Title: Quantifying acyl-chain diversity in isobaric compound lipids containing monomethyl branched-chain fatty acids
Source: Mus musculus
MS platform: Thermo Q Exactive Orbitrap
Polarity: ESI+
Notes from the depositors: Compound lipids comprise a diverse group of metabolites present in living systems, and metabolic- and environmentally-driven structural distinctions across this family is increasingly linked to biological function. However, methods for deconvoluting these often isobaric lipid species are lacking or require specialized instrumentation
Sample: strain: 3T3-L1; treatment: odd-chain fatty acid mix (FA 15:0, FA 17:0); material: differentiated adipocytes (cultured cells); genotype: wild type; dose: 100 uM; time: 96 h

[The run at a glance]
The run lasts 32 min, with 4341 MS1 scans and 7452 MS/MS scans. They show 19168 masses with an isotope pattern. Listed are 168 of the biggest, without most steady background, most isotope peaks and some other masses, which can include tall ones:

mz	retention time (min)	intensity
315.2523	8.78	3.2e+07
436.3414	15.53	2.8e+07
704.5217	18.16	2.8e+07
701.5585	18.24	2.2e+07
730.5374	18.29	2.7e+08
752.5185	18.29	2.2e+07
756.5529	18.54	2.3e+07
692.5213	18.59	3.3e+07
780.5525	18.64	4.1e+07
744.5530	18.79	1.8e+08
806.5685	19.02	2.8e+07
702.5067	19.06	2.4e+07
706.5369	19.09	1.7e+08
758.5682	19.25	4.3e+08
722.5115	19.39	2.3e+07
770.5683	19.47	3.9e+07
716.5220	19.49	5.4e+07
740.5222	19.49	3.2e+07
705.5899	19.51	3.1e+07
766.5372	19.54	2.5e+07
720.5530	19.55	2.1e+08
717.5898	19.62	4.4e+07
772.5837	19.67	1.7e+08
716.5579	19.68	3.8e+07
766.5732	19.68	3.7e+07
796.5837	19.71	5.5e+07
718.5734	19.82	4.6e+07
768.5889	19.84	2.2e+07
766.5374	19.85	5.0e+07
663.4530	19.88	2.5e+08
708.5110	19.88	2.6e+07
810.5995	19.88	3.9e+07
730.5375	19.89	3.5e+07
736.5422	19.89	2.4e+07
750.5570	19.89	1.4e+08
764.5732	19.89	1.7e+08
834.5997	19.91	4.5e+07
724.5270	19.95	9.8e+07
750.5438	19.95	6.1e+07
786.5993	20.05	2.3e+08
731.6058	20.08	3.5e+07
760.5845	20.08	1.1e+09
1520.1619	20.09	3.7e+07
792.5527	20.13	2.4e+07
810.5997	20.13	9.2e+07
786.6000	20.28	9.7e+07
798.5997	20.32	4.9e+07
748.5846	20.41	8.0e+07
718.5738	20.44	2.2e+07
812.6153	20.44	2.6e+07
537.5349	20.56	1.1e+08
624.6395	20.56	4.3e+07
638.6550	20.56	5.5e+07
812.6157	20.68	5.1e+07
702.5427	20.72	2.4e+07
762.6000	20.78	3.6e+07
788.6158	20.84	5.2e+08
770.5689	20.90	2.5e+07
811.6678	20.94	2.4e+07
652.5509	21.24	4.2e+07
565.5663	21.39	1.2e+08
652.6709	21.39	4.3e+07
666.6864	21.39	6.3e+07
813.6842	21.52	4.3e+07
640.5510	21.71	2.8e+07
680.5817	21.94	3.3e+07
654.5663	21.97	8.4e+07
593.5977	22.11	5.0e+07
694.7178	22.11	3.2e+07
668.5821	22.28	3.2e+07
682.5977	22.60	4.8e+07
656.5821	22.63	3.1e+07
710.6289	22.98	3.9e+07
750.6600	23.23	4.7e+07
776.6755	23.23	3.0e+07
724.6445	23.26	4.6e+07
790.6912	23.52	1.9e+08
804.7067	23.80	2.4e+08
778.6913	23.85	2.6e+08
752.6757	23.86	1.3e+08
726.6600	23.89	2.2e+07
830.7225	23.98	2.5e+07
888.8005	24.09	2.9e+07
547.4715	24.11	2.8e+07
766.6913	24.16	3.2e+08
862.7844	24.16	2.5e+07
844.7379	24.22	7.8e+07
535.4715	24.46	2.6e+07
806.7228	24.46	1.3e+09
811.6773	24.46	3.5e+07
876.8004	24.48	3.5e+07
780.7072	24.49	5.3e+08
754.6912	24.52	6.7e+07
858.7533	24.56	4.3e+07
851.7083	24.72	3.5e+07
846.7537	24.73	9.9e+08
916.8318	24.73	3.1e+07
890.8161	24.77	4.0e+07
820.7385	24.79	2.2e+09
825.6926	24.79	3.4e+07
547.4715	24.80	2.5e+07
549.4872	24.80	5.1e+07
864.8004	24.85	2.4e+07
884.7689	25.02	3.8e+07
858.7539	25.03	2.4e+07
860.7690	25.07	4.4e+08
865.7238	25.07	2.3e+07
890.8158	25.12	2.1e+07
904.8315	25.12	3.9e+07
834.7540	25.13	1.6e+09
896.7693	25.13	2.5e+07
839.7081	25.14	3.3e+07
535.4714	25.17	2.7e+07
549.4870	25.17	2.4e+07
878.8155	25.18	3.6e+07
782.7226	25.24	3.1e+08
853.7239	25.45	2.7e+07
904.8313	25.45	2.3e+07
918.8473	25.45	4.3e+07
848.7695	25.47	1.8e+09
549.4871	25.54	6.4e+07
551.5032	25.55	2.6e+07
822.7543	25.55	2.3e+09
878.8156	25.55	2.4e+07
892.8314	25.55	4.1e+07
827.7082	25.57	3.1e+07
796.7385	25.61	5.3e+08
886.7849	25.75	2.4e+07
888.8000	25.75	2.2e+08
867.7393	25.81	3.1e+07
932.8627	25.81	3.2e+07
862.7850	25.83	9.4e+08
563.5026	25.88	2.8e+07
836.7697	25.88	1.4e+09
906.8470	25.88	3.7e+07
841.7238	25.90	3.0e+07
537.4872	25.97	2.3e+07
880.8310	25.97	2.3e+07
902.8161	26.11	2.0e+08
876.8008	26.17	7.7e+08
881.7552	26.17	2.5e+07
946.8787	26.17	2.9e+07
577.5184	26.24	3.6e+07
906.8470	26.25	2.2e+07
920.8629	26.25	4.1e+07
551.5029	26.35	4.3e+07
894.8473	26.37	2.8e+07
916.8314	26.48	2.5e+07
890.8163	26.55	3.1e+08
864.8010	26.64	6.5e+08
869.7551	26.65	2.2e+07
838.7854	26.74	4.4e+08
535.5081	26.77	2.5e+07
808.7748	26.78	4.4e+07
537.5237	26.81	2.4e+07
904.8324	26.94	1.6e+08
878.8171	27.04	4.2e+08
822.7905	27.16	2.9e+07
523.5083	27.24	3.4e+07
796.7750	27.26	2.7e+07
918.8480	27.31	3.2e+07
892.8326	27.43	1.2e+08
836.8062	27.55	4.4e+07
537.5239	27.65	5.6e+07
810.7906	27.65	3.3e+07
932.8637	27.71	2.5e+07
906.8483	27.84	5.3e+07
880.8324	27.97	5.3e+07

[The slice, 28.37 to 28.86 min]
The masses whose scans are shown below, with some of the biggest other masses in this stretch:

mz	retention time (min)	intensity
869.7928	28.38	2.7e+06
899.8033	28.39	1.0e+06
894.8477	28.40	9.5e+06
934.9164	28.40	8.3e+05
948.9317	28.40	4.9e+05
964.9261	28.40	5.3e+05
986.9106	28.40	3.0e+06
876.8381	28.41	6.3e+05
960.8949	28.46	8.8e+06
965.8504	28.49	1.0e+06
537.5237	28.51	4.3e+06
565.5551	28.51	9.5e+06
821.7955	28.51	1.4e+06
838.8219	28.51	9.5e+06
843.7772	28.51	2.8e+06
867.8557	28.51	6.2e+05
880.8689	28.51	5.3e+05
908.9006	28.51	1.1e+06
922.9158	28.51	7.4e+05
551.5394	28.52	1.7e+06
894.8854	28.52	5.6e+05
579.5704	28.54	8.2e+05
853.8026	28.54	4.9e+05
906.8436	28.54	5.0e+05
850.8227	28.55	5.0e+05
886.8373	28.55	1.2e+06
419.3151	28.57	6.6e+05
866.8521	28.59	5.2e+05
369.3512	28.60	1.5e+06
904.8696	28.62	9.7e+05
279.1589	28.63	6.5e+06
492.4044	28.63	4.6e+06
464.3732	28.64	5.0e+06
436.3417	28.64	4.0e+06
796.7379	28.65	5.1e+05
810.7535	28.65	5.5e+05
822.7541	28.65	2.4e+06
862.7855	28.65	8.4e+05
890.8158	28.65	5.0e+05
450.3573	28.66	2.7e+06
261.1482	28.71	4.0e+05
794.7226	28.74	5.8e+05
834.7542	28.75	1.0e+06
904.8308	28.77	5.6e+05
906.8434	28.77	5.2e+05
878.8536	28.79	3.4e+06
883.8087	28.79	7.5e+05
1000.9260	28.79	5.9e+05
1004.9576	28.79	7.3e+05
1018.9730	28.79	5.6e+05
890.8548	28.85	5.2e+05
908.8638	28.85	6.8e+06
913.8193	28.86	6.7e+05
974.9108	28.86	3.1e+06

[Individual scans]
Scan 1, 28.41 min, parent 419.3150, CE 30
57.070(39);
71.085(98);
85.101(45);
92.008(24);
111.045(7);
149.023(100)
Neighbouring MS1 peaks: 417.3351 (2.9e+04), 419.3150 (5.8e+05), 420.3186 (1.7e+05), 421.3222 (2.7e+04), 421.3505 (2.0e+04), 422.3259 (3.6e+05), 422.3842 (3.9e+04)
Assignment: Likely formula C26H42O4 ([M+H]+, ion C26H43O4+). Likely class: Benzene and substituted derivatives.
Assigned peaks: 149.023 C8H5O3+; 111.045 C6H7O2+; 85.101 C6H13+; 71.085 C5H11+; 57.070 C4H9+

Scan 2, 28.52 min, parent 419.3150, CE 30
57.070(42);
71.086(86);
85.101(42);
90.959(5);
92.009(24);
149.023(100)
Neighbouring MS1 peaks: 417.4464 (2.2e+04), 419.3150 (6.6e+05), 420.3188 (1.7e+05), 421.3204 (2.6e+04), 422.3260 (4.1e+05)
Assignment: Likely formula C26H42O4 ([M+H]+, ion C26H43O4+). Likely class: Benzene and substituted derivatives.
Assigned peaks: 149.023 C8H5O3+; 85.101 C6H13+; 71.086 C5H11+; 57.070 C4H9+

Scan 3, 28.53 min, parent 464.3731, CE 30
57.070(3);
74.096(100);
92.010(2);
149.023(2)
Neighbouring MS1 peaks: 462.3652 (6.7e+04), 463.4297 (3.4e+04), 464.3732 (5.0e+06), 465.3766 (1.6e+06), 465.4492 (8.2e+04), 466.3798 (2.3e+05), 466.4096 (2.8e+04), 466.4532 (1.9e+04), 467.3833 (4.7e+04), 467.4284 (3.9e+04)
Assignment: Best ion formula, uncertain: C28H50NO4+.
Assigned peaks: 74.096 C4H12N+

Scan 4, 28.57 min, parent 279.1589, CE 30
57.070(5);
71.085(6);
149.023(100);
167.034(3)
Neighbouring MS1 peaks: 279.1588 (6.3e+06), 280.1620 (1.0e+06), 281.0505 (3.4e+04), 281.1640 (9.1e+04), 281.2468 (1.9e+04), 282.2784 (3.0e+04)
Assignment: Tentatively MEHP, CCCCC(CC)COC(=O)c1ccccc1C(=O)O (C16H22O4, [M+H]+). Likely class: Benzene and substituted derivatives.
Structure candidates for C16H22O4 [M+H]+, most likely first: MEHP, CCCCC(CC)COC(=O)c1ccccc1C(=O)O 66%; Octyl hydrogen phthalate, CCCCCCCCOC(=O)c1ccccc1C(=O)O 4%; not listed 30%
Assigned peaks: 149.023 C8H5O3+ (loss of C8H18O); 71.085 C5H11+; 57.070 C4H9+

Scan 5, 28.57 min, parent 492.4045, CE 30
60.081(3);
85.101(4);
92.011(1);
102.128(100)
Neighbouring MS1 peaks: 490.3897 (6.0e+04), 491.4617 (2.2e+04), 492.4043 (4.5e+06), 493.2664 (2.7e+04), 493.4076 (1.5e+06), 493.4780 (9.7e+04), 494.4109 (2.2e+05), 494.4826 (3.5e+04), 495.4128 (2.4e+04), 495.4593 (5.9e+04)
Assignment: Best ion formula, uncertain: C30H54NO4+.

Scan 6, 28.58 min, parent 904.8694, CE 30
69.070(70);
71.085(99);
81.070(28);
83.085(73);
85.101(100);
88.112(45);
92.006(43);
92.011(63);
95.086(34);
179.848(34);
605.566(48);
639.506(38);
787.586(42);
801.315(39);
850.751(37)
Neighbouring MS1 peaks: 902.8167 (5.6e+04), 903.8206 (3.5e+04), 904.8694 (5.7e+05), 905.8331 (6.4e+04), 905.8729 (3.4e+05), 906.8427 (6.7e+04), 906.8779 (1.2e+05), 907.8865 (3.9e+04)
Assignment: Best ion formula, uncertain: C58H114NO5+.
Assigned peaks: 95.086 C7H11+; 85.101 C6H13+; 83.085 C6H11+; 81.070 C6H9+; 71.085 C5H11+; 69.070 C5H9+

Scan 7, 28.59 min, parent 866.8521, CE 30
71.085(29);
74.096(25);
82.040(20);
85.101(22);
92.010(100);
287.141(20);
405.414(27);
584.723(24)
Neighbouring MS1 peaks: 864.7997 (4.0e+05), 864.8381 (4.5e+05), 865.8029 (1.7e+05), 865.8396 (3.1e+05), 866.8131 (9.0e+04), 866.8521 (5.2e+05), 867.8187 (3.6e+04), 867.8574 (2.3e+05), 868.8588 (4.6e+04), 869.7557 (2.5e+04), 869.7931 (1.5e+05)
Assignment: Small ions: 85.101 C6H13+, 74.096 C4H12N+, 71.085 C5H11+.

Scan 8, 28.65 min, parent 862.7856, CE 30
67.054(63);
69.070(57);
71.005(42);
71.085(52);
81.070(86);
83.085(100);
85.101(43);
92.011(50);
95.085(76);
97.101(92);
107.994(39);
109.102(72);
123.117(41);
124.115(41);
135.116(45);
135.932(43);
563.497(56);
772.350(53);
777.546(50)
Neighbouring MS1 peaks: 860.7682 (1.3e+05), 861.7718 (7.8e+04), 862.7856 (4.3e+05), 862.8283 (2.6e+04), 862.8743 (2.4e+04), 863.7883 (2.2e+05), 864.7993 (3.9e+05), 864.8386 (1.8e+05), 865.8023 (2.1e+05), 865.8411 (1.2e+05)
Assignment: Likely formula C54H100O6 ([M+NH4]+, ion C54H104NO6+). Likely class: Glycerolipids.
Assigned peaks: 135.116 C10H15+; 123.117 C9H15+; 109.102 C8H13+; 97.101 C7H13+; 95.085 C7H11+; 85.101 C6H13+; 83.085 C6H11+; 81.070 C6H9+; 71.085 C5H11+; 69.070 C5H9+; 67.054 C5H7+

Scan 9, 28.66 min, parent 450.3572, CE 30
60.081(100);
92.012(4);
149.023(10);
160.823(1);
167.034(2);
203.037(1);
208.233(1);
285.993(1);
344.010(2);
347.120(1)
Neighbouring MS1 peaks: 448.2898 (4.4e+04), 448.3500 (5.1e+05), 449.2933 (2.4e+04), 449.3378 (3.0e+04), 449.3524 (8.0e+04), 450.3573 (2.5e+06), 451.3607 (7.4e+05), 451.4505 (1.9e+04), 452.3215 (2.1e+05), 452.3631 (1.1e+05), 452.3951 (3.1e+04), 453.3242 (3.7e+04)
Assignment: Composition C27H48NO4+; not identified further.
Assigned peaks: 149.023 C8H5O3+; 60.081 C3H10N+

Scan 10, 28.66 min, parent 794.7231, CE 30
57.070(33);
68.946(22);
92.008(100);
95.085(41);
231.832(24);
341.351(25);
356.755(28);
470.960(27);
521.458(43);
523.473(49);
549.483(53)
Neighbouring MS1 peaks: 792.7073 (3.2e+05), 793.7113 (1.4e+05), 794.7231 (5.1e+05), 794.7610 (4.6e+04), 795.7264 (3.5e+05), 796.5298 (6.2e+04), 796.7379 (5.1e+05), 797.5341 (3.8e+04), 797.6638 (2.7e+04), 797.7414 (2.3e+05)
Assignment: triacylglycerol; TG 46:1; C49H92O6; [M+NH4]+. Sum composition; the individual chains are not resolved.
Assigned peaks: 95.085 C7H11+; 57.070 C4H9+

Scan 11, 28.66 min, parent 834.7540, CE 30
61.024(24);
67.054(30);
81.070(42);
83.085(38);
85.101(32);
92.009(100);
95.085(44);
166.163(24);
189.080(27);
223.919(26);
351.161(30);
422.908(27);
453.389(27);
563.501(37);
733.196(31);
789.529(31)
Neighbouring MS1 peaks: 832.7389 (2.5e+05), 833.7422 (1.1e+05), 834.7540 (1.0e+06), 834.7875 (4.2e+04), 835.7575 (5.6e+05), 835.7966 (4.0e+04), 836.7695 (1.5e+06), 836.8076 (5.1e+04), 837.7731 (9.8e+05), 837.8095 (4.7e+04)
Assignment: Best ion formula, uncertain: C52H100NO6+. Some main peaks are unassigned, so the spectrum may be mixed.

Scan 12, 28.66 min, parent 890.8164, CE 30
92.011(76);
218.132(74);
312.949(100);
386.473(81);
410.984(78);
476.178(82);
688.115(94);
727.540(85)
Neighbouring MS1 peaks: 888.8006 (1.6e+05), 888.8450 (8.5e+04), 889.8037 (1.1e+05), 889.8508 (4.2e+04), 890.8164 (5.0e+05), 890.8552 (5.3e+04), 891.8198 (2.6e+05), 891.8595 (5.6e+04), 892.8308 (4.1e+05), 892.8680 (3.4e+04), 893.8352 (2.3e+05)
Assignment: Best ion formula, uncertain: C56H108NO6+. Some main peaks are unassigned, so the spectrum may be mixed.

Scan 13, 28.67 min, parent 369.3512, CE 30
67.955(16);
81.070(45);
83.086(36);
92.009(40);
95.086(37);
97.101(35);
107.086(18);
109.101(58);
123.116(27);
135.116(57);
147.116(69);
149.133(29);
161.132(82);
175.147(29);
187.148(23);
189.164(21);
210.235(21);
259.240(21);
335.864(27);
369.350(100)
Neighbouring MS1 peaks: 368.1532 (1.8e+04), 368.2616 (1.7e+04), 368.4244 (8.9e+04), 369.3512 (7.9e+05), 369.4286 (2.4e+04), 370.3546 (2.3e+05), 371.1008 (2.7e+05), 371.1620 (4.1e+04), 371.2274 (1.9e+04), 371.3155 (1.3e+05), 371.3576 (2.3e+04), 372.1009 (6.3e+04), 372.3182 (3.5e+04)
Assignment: Composition C27H45+; not identified further. Likely class: Steroids and steroid derivatives.
Assigned peaks: 369.350 C27H45+ precursor; 189.164 C14H21+ (loss of C13H24); 187.148 C14H19+ (loss of C13H26); 175.147 C13H19+ (loss of C14H26); 161.132 C12H17+; 149.133 C11H17+; 147.116 C11H15+; 135.116 C10H15+; 123.116 C9H15+; 109.101 C8H13+; 107.086 C8H11+; 97.101 C7H13+; 95.086 C7H11+; 83.086 C6H11+; 81.070 C6H9+

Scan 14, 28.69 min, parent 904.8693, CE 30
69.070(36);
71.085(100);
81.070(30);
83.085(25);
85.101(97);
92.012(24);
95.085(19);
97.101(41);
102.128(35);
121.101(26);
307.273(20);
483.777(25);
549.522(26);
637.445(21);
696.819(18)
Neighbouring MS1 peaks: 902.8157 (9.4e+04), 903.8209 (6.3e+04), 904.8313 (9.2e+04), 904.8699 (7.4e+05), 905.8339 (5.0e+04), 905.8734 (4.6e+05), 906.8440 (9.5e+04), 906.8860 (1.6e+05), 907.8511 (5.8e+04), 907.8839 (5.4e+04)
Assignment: Small ions: 121.101 C9H13+, 102.128 C6H16N+, 97.101 C7H13+, 95.085 C7H11+, 85.101 C6H13+, 83.085 C6H11+, 81.070 C6H9+, 71.085 C5H11+, 69.070 C5H9+.

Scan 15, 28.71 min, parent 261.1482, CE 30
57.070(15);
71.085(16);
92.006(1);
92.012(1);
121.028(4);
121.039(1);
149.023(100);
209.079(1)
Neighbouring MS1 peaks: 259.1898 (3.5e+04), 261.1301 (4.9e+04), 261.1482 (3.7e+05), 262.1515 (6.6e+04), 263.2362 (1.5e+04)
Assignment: Composition C16H21O3+; not identified further. Likely class: Benzene and substituted derivatives.
Assigned peaks: 149.023 C8H5O3+ (loss of C8H16); 71.085 C5H11+ (loss of C11H10O3); 57.070 C4H9+

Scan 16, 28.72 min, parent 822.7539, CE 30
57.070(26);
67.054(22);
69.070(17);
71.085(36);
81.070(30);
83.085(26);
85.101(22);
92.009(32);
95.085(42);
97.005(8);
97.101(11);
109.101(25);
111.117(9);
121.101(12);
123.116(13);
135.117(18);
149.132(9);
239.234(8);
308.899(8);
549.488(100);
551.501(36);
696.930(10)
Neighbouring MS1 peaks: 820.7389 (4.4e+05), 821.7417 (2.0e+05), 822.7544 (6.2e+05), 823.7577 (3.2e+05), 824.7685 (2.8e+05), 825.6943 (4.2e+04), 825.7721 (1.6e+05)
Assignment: Level 3: TG 48:1 | C51H96O6 | [M+NH4]+.
Assigned peaks: 551.501 C35H67O4+; 549.488 C35H65O4+; 149.132 C11H17+; 135.117 C10H15+; 123.116 C9H15+; 121.101 C9H13+; 111.117 C8H15+; 109.101 C8H13+; 97.101 C7H13+; 95.085 C7H11+; 85.101 C6H13+; 83.085 C6H11+; 81.070 C6H9+; 71.085 C5H11+; 69.070 C5H9+; 67.054 C5H7+; 57.070 C4H9+

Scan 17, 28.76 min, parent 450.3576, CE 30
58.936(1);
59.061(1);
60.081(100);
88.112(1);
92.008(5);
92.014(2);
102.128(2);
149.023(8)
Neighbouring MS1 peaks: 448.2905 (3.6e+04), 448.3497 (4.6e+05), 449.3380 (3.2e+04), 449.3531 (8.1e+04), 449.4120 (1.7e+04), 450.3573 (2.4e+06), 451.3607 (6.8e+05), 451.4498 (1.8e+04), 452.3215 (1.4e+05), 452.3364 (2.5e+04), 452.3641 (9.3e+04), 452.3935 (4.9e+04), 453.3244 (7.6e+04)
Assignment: Composition C27H48NO4+; not identified further. A better scan would help confirm this.
Assigned peaks: 149.023 C8H5O3+; 60.081 C3H10N+

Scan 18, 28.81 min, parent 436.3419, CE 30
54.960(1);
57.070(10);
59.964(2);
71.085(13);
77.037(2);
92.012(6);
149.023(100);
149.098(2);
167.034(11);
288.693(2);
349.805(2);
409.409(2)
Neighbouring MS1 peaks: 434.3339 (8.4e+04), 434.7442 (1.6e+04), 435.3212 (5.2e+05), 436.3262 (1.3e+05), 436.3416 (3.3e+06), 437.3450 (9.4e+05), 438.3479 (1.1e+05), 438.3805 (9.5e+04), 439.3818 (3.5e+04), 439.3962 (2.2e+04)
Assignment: Likely formula C26H42O4 ([M+NH4]+, ion C26H46NO4+). Likely class: Benzene and substituted derivatives.
Structure candidates for C26H42O4 [M+NH4]+, most likely first: Dinonyl phthalate, CCCCCCCCCOC(=O)c1ccccc1C(=O)OCCCCCCCCC 11%; Octyl decyl phthalate, CCCCCCCCCCOC(=O)c1ccccc1C(=O)OCCCCCCCC 5%; 1-O-heptyl 2-O-undecyl benzene-1,2-dicarboxylate, CCCCCCCCCCCOC(=O)c1ccccc1C(=O)OCCCCCCC 4%; bis(2-ethylheptyl) benzene-1,2-dicarboxylate, CCCCCC(CC)COC(=O)c1ccccc1C(=O)OCC(CC)CCCCC 3%; not listed 77%
Assigned peaks: 167.034 C8H7O4+; 149.023 C8H5O3+; 71.085 C5H11+; 57.070 C4H9+

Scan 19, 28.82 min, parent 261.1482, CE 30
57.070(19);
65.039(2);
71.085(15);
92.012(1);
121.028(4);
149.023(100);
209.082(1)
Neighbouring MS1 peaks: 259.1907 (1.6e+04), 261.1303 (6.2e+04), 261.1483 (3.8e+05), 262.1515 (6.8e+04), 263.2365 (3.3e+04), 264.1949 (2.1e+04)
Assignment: Composition C16H21O3+; not identified further. Likely class: Benzene and substituted derivatives.
Assigned peaks: 149.023 C8H5O3+ (loss of C8H16); 71.085 C5H11+ (loss of C11H10O3); 57.070 C4H9+

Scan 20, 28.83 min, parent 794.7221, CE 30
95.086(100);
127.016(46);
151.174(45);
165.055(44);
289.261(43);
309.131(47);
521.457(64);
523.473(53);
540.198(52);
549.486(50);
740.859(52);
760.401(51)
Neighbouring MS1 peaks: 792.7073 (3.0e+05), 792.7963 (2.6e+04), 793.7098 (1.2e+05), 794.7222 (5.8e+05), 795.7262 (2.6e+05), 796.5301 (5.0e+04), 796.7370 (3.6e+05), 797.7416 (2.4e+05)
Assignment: Composition C49H96NO6+; not identified further.

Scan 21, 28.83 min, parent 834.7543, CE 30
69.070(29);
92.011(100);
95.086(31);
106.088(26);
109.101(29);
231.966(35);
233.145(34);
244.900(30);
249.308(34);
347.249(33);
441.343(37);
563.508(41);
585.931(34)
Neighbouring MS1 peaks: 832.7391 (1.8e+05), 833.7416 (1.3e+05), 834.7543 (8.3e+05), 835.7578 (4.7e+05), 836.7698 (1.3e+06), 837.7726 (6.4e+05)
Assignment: Composition C52H100NO6+; not identified further.

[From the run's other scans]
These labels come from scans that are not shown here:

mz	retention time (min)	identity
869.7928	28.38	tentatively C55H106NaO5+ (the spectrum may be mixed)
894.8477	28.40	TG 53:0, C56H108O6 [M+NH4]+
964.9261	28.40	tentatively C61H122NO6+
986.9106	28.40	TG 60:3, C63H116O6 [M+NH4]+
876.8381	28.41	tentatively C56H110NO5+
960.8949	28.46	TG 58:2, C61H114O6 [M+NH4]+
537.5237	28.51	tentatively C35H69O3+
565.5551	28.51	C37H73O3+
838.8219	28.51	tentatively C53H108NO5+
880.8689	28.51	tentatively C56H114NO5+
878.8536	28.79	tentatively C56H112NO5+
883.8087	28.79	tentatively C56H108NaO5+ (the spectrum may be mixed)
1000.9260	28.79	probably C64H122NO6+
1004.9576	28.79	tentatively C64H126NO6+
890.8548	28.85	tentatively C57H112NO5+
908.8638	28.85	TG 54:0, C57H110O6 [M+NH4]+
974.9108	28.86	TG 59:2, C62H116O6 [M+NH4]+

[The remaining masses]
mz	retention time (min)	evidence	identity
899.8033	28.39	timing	probably [M+Na]+ of the molecule that gives 894.8477 (TG 53:0)
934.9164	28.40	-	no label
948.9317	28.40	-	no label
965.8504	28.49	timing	probably [M+Na]+ of the molecule that gives 960.8949 (TG 58:2)
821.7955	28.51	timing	probably [M+H]+ of the molecule that gives 838.8219 (tentatively C53H104O5)
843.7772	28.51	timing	probably [M+Na]+ of the molecule that gives 838.8219 (tentatively C53H104O5)
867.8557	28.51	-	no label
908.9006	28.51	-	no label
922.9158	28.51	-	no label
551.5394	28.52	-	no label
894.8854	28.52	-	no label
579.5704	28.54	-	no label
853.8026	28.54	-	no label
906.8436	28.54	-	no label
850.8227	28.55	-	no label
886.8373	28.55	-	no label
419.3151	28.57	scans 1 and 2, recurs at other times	probably C26H42O4 [M+H]+ (perhaps background, or a peak's tail)
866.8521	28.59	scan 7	no label
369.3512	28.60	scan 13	C27H45+
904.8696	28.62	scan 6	tentatively C58H114NO5+
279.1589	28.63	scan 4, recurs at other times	tentatively MEHP, C16H22O4 [M+H]+, usually a lab contaminant (perhaps background, or a peak's tail)
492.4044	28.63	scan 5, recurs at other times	tentatively C30H54NO4+ (perhaps background, or a peak's tail)
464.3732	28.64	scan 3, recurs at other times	tentatively C28H50NO4+ (perhaps background, or a peak's tail)
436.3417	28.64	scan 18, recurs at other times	probably C26H42O4 [M+NH4]+ (perhaps background, or a peak's tail)
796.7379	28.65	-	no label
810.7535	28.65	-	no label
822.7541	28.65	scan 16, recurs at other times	TG 48:1, C51H96O6 [M+NH4]+ (perhaps background, or a peak's tail)
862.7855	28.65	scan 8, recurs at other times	probably C54H100O6 [M+NH4]+ (perhaps background, or a peak's tail)
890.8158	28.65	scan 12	tentatively C56H108NO6+ (the spectrum may be mixed)
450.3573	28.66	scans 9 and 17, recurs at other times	C27H48NO4+ (perhaps background, or a peak's tail)
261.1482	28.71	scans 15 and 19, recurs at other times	C16H21O3+ (perhaps background, or a peak's tail)
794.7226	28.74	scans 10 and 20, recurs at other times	TG 46:1, C49H92O6 [M+NH4]+ (perhaps background, or a peak's tail)
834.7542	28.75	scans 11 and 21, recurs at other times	tentatively C52H100NO6+ (the spectrum may be mixed) (perhaps background, or a peak's tail)
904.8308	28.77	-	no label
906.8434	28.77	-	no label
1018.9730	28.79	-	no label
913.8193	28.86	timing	probably [M+Na]+ of the molecule that gives 908.8638 (TG 54:0)

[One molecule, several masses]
- At 28.40 min, 2 masses probably come from one molecule, TG 53:0 (C56H108O6): 894.8477 [M+NH4]+ and 899.8033 [M+Na]+.
- At 28.46 min, 2 masses probably come from one molecule, TG 58:2 (C61H114O6): 960.8949 [M+NH4]+ and 965.8504 [M+Na]+.
- At 28.51 min, 3 masses probably come from one molecule, C53H104O5: 838.8219 [M+NH4]+, 821.7955 [M+H]+ and 843.7772 [M+Na]+.
- At 28.85 min, 2 masses probably come from one molecule, TG 54:0 (C57H110O6): 908.8638 [M+NH4]+ and 913.8193 [M+Na]+.